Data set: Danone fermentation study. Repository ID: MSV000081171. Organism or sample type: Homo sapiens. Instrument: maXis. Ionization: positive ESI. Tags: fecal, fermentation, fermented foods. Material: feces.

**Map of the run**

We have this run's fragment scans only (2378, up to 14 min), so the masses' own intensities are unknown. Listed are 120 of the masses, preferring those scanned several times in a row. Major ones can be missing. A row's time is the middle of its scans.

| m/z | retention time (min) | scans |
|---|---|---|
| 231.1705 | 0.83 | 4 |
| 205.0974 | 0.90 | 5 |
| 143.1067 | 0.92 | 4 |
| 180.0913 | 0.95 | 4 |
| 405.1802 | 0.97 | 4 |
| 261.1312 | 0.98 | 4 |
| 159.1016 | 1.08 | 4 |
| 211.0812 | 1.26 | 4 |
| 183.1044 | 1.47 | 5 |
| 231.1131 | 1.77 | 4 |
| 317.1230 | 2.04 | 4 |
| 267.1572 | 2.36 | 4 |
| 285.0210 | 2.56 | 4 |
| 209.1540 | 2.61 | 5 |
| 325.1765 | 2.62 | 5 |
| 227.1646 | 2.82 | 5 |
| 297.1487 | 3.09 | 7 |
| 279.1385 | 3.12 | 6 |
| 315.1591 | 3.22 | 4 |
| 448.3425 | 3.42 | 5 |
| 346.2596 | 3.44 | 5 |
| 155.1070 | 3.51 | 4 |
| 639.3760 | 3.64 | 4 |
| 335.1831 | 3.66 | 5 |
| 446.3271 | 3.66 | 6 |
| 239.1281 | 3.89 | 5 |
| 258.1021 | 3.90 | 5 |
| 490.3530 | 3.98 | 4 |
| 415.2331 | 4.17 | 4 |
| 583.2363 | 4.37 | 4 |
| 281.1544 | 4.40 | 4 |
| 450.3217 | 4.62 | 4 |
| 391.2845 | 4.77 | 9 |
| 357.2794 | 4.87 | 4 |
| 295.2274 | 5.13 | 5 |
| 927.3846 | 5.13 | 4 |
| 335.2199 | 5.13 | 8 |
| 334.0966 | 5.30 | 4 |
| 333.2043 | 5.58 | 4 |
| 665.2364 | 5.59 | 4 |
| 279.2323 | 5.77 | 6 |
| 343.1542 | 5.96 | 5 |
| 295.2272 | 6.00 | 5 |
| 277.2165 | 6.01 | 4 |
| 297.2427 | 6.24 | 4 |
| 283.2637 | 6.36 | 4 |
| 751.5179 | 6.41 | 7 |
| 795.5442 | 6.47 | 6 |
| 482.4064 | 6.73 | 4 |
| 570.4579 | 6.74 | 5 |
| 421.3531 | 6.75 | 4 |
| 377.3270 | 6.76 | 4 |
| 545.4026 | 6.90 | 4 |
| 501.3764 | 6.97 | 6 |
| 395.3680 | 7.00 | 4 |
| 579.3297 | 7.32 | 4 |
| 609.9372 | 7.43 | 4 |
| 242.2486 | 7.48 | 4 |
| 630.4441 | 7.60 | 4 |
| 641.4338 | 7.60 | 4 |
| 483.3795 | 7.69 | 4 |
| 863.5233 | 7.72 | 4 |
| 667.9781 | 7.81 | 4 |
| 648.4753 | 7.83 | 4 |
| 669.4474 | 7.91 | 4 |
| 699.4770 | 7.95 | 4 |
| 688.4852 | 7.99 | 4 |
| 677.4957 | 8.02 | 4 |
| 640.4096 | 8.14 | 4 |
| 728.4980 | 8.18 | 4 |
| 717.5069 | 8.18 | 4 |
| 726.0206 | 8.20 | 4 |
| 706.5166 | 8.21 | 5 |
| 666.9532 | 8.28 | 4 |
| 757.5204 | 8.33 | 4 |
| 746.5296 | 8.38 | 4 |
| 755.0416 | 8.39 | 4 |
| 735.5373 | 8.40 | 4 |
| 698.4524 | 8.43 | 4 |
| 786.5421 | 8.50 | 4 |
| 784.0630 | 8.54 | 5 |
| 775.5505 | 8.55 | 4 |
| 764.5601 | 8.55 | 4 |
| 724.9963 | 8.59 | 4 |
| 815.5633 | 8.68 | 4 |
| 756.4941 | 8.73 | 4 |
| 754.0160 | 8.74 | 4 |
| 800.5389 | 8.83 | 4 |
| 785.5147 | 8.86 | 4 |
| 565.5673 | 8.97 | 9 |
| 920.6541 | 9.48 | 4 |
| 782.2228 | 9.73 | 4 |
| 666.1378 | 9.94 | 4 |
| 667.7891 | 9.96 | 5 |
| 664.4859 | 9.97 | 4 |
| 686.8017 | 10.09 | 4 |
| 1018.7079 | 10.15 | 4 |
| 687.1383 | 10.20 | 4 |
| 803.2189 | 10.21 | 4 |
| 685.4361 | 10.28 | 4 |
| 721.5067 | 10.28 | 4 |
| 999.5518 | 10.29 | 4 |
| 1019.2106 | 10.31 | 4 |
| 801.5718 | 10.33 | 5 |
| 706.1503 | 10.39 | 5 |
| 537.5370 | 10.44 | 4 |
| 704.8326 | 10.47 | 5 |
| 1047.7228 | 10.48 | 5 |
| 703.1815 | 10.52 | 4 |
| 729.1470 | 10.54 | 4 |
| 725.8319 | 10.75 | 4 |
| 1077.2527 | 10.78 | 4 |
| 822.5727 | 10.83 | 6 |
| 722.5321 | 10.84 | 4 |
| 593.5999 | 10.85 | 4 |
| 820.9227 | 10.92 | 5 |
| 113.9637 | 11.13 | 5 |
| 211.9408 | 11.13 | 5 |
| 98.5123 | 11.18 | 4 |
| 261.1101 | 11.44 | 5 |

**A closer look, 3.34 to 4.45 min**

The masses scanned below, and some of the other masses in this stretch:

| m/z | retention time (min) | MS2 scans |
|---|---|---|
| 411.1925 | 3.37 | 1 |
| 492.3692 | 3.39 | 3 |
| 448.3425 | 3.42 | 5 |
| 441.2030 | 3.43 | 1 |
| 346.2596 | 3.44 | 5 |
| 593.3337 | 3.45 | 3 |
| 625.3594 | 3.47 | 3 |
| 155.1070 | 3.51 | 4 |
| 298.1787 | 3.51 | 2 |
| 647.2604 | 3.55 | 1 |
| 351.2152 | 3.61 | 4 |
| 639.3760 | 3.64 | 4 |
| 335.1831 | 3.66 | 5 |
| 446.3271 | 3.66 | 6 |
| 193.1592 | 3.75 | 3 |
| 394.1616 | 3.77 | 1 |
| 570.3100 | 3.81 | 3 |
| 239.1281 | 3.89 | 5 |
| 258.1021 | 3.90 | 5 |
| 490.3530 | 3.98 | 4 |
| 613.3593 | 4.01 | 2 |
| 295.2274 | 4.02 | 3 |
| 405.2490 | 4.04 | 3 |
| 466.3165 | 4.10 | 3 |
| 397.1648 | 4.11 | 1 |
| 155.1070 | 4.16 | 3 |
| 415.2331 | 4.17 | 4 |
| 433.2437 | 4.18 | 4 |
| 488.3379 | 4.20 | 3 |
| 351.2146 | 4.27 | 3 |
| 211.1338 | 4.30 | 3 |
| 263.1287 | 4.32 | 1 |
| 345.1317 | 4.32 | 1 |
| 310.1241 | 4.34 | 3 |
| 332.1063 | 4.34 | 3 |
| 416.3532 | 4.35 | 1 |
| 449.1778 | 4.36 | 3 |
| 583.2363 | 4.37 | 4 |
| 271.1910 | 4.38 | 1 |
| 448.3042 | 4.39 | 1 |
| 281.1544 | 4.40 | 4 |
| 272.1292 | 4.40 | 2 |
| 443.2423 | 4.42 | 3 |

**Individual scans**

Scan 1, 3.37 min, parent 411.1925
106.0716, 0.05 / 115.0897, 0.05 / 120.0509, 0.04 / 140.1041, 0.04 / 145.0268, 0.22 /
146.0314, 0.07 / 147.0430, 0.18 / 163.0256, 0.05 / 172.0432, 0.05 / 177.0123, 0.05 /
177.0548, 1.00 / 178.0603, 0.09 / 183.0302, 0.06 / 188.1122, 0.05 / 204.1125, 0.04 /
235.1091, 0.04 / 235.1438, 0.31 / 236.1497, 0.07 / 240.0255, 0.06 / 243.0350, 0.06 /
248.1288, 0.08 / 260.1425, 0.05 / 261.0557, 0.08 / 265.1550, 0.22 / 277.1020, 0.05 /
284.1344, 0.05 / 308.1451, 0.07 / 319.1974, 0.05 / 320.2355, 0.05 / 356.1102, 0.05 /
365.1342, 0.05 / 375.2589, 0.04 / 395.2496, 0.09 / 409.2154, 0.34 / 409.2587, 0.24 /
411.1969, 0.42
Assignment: Tentative composition C23H27N2O5+. Estimated probability 0.58.
Peak assignments: 147.0430 = C9H7O2+; 177.0548 = C10H9O3+; 235.1438 = C13H19N2O2+ (loss of C10H8O3); 248.1288 = C14H18NO3+ (loss of C9H9NO2); 260.1425 = C19H18N+ (loss of C4H9NO5); 265.1550 = C14H21N2O3+ (loss of C9H6O2); 277.1020 = C22H13+
Chance of each structure for C23H26N2O5 [M+H]+: COc1cc(C=CC(=O)NCCCCNC(=O)C=Cc2ccc(O)cc2)ccc1O 0.39; other 0.61

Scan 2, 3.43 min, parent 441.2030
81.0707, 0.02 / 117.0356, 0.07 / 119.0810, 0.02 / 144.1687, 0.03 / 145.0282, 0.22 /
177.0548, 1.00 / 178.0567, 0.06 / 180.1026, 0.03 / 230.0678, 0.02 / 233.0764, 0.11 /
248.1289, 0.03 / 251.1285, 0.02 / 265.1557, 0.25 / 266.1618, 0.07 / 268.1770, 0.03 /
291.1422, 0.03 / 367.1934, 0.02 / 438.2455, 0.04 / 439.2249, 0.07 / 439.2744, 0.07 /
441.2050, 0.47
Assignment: Likely Diferuloyl putrescine, COc1cc(C=CC(=O)NCCCCNC(=O)C=Cc2ccc(O)c(OC)c2)ccc1O (C24H28N2O6, [M+H]+). Estimated probability 0.90. Likely class: Cinnamic acids and derivatives.
Peak assignments: 145.0282 = C9H5O2+; 177.0548 = C10H9O3+ feruloyl acylium; 233.0764 = C8H13N2O6+; 441.2050 = precursor
Chance of each structure for C24H28N2O6 [M+H]+: Diferuloyl putrescine, COc1cc(C=CC(=O)NCCCCNC(=O)C=Cc2ccc(O)c(OC)c2)ccc1O 0.90; other 0.10

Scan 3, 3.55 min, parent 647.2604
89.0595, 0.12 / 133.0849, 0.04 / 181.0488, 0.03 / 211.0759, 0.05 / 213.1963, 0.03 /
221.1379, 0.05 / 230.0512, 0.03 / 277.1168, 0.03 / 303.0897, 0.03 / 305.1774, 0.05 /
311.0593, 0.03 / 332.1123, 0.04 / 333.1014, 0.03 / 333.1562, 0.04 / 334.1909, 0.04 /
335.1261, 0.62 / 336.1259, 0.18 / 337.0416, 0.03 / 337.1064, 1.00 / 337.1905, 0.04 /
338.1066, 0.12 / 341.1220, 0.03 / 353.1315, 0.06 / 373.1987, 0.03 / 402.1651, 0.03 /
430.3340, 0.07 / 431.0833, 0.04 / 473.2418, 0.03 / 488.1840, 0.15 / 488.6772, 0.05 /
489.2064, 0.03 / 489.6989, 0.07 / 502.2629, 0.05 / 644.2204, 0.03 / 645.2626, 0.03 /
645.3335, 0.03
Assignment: Tentative composition C38H40NaO8+. Estimated probability 0.83.
Peak assignments: 211.0759 = C14H11O2+; 335.1261 = C19H20NaO4+; 337.1064 = C20H17O5+; 353.1315 = C28H17+; 488.1840 = C29H28O7+•

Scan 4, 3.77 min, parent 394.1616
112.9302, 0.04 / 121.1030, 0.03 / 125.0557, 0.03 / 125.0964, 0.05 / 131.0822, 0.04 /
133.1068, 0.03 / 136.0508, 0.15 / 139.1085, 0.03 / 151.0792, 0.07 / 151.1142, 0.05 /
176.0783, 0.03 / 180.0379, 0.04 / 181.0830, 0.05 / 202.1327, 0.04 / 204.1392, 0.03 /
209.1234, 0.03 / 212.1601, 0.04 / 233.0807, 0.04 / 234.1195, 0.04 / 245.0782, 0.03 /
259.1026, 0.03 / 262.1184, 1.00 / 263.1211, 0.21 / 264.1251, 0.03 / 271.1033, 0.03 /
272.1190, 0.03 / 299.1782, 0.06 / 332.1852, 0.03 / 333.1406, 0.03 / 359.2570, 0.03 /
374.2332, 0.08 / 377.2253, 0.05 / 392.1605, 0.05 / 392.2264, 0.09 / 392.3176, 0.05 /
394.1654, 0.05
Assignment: Tentative composition C18H24N3O7+. Estimated probability 0.57.
Peak assignments: 125.0964 = C8H13O+; 136.0508 = C6H6N3O+; 262.1184 = C13H16N3O3+ (loss of C5H8O4)

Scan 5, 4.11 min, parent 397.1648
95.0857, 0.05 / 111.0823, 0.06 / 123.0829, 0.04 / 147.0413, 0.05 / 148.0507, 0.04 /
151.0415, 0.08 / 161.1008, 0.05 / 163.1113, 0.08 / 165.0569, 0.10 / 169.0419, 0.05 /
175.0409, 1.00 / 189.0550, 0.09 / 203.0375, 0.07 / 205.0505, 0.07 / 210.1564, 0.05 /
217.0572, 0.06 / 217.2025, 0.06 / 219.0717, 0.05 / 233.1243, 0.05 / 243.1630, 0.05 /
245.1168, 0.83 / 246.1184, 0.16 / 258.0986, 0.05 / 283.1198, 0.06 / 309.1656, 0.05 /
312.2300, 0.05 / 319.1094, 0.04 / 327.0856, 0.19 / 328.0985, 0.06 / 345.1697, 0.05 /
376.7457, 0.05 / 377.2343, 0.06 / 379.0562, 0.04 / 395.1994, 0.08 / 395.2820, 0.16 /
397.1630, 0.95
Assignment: Tentative composition C23H25O6+. A better scan would help confirm this.

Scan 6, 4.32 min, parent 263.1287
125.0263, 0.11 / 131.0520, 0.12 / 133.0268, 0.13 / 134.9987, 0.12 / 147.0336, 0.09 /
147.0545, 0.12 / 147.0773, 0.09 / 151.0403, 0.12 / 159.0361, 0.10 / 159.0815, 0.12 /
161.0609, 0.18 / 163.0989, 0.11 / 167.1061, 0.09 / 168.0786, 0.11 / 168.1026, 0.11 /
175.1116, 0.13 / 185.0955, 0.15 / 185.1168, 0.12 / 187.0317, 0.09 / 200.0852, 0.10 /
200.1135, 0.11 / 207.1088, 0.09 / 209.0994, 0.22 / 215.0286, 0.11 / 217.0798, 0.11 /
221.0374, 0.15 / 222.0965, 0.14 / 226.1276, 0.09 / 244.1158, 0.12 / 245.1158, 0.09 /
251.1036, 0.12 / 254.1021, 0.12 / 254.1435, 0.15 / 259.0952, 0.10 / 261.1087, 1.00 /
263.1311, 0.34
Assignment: Tentative composition C15H19O4+. A better scan would help confirm this.

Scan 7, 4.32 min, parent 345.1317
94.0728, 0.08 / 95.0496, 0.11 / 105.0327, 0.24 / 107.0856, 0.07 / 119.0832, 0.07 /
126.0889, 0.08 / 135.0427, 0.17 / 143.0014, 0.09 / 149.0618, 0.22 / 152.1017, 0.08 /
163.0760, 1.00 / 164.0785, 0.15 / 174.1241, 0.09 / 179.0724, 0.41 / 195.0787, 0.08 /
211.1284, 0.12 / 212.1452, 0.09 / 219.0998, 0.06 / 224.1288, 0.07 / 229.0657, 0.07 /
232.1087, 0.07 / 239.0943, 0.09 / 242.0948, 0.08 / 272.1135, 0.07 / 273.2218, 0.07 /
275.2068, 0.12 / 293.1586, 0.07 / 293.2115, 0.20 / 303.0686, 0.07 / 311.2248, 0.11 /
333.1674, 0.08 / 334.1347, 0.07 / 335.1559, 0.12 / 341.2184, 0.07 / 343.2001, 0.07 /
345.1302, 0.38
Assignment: Tentative composition C17H22NaO6+. A better scan would help confirm this.

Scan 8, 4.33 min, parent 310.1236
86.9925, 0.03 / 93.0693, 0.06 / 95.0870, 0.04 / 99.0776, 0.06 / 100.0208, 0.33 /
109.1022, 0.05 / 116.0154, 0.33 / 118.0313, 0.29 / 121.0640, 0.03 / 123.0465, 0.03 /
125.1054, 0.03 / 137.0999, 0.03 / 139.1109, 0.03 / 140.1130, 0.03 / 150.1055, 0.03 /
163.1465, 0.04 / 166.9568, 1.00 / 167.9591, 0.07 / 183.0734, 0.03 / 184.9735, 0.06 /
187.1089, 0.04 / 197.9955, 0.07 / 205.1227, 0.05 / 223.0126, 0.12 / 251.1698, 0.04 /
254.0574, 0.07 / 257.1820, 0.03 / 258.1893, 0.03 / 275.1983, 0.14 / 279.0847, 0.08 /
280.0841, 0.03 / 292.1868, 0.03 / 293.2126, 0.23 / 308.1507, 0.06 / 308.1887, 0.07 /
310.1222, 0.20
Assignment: Likely formula C12H24NO4PS ([M+H]+, ion C12H25NO4PS+). A better scan would help confirm this. Estimated probability 0.77.
Peak assignments: 93.0693 = C7H9+; 100.0208 = C4H6NS+; 116.0154 = C4H6NOS+ (loss of C8H19O3P); 118.0313 = C4H8NOS+ (loss of C8H17O3P); 166.9568 = C3H4O4PS+ (loss of C9H21N); 310.1222 = precursor

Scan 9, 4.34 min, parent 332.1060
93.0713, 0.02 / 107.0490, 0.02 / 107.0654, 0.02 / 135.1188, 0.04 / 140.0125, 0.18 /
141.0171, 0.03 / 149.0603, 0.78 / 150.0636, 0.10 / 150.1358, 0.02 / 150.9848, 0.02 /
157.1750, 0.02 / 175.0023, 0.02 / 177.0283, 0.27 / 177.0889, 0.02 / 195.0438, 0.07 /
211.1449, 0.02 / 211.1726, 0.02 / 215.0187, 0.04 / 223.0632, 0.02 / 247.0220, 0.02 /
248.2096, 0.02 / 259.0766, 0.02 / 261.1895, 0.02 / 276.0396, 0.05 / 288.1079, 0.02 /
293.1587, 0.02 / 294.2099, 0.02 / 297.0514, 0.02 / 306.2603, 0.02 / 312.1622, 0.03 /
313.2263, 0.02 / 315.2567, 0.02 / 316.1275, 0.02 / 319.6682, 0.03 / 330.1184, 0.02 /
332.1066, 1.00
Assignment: Elutes with scan 8, and the two masses fit one molecule, C12H24NO4PS, as [M+H]+ there and [M+Na]+ here. From this scan alone: Likely formula C16H17N3O3S ([M+H]+, ion C16H18N3O3S+). A better scan would help confirm this. Estimated probability 0.75.
Peak assignments: 149.0603 = C9H9O2+ (loss of C7H9N3OS); 195.0438 = C13H7O2+ (loss of C3H11N3OS); 332.1066 = precursor

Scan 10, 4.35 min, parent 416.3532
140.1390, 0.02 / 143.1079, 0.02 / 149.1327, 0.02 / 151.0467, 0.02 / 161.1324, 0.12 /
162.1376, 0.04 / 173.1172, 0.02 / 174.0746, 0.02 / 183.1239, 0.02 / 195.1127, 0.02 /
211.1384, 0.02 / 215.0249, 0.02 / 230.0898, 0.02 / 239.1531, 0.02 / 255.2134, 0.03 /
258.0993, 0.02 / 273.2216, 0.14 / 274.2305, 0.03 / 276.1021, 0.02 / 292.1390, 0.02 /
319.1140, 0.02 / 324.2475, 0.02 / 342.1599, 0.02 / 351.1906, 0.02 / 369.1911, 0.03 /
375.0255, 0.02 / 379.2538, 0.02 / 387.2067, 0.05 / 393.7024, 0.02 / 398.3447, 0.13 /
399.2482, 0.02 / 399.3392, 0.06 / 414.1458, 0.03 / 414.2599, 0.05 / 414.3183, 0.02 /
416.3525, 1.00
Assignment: Ion formula C27H46NO2+; adduct and structure open.

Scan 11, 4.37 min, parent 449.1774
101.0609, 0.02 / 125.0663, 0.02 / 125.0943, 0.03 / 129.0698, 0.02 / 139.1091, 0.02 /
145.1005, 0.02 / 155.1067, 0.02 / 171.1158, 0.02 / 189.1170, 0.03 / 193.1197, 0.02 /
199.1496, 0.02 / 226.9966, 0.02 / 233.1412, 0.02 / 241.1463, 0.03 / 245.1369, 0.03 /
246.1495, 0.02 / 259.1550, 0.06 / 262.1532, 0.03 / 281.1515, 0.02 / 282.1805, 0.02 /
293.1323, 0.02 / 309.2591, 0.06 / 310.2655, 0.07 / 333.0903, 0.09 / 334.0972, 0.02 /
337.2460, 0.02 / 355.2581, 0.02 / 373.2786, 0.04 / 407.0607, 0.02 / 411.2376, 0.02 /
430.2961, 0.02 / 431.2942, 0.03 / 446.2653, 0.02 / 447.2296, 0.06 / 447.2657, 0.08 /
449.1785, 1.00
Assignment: Tentative composition C21H30NaO9+. A better scan would help confirm this.

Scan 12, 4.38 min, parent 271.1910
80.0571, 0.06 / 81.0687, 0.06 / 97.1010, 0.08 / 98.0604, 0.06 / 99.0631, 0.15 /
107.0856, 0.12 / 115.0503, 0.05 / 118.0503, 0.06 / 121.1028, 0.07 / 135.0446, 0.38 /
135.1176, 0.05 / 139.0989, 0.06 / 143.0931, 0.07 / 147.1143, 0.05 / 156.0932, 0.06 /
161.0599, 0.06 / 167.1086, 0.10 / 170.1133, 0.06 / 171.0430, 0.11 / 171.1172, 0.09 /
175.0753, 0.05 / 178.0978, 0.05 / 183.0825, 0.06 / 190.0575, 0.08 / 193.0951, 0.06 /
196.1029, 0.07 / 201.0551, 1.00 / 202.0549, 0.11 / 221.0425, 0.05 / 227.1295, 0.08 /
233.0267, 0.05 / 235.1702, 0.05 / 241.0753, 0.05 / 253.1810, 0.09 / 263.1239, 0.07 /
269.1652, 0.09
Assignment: Tentative composition C15H27O4+. Much of the strong signal is not assigned to this ion.

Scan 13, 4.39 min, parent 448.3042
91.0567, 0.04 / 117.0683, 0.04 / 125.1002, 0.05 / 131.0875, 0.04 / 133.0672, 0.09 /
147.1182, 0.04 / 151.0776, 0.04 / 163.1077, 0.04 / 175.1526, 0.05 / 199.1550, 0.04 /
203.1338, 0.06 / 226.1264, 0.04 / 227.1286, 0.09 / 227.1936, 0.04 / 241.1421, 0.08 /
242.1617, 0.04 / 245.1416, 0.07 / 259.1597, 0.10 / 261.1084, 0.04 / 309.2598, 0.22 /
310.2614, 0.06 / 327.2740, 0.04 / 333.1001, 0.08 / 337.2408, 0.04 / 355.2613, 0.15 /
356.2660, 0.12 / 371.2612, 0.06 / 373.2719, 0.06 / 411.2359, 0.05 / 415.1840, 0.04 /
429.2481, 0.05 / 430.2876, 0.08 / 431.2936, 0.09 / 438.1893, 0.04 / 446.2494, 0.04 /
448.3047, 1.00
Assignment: Tentative composition C26H42NO5+. A better scan would help confirm this.

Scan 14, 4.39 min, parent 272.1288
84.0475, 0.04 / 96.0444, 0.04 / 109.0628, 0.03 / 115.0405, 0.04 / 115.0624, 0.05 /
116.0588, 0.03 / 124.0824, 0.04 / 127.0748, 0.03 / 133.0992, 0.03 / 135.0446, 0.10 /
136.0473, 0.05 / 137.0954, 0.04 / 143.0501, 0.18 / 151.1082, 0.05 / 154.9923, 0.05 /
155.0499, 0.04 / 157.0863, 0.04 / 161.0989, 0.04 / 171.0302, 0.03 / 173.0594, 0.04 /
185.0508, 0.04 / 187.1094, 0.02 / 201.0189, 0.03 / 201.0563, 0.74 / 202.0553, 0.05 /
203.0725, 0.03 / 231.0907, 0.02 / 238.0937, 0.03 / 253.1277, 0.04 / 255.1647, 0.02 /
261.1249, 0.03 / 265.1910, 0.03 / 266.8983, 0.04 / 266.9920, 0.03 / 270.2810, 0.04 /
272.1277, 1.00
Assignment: Ion formula C16H18NO3+; adduct and structure open.

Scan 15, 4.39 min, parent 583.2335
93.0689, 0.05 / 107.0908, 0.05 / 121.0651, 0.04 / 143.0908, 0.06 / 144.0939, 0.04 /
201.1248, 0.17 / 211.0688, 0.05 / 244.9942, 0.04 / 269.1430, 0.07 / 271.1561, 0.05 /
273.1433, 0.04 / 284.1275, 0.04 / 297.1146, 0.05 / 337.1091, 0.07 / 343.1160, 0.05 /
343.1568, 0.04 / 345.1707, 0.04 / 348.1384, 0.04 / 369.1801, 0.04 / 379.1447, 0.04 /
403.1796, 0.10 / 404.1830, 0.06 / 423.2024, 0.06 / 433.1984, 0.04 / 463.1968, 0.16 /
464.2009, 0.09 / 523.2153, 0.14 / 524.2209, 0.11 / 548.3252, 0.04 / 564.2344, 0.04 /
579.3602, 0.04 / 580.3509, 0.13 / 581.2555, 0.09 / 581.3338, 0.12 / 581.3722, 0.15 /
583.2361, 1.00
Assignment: Tentative composition C26H40NaO13+. A better scan would help confirm this.

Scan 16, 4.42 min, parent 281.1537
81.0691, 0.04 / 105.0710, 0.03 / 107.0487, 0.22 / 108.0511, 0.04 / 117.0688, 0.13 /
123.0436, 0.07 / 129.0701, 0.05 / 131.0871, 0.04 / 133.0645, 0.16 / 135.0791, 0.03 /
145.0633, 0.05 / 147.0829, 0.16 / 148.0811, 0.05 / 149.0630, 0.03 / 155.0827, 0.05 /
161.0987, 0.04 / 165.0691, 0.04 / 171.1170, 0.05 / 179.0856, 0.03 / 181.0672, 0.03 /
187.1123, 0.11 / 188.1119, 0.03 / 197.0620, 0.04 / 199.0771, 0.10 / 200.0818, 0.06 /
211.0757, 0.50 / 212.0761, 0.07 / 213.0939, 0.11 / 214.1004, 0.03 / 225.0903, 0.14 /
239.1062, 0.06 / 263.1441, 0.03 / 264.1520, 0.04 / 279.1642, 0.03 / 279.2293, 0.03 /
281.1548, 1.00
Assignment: Likely formula C19H20O2 ([M+H]+, ion C19H21O2+). Estimated probability 0.80.
Peak assignments: 81.0691 = C6H9+; 107.0487 = C7H7O+ (loss of C12H14O); 117.0688 = C9H9+ (loss of C10H12O2); 123.0436 = C7H7O2+ (loss of C12H14); 129.0701 = C10H9+ (loss of C9H12O2); 133.0645 = C9H9O+ (loss of C10H12O); 165.0691 = C13H9+ (loss of C6H12O2); 171.1170 = C13H15+ (loss of C6H6O2); 179.0856 = C14H11+ (loss of C5H10O2); 187.1123 = C13H15O+ (loss of C6H6O); 211.0757 = C14H11O2+ (loss of C5H10); 225.0903 = C15H13O2+ (loss of C4H8); 239.1062 = C16H15O2+ (loss of C3H6); 281.1548 = precursor
Chance of each structure for C19H20O2 [M+H]+: Oc1ccc2cc1Oc1ccc(cc1)CCCC=CCC2 0.46; other 0.54

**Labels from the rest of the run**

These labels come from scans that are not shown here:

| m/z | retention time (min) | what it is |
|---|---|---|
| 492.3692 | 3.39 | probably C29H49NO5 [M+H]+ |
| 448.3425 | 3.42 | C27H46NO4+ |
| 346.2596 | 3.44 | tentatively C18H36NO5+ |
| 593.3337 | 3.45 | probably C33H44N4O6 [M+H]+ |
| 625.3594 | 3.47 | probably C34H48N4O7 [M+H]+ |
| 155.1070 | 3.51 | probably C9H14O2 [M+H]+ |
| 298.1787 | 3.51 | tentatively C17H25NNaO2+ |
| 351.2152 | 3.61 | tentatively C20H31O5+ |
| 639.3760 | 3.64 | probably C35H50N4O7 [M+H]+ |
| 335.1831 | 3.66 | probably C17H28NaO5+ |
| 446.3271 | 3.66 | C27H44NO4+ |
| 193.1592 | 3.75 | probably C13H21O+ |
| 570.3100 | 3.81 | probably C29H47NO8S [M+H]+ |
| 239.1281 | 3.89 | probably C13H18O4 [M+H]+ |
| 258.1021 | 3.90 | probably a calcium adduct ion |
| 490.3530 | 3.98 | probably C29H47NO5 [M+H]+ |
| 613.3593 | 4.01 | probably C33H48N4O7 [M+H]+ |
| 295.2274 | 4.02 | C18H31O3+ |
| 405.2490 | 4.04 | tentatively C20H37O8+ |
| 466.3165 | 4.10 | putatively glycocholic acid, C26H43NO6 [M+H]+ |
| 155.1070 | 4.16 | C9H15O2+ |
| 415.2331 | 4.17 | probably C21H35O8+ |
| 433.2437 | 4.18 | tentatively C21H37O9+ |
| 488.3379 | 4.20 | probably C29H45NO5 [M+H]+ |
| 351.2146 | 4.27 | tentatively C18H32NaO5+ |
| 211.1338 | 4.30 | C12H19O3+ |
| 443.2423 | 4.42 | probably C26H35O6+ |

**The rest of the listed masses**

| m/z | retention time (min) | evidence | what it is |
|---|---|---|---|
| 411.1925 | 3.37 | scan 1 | tentatively C23H27N2O5+ |
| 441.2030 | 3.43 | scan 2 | likely Diferuloyl putrescine, C24H28N2O6 [M+H]+ |
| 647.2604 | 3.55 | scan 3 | tentatively C38H40NaO8+ |
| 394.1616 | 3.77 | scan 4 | tentatively C18H24N3O7+ |
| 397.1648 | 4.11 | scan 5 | tentatively C23H25O6+ |
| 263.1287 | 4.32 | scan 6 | tentatively C15H19O4+ |
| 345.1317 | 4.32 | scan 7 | tentatively C17H22NaO6+ |
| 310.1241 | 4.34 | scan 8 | probably C12H24NO4PS [M+H]+ |
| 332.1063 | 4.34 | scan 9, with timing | probably C16H17N3O3S [M+H]+, though it may just be [M+Na]+ of the molecule that gives 310.1241 (C12H24NO4PS) |
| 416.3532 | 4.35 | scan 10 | probably C27H46NO2+ |
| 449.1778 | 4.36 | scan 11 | tentatively C21H30NaO9+ |
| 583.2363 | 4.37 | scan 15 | tentatively C26H40NaO13+ |
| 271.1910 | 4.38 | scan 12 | tentatively C15H27O4+ (the spectrum may be mixed) |
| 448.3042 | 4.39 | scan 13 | tentatively C26H42NO5+ |
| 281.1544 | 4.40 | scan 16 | probably C19H20O2 [M+H]+ |
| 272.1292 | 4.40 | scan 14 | probably C16H18NO3+ |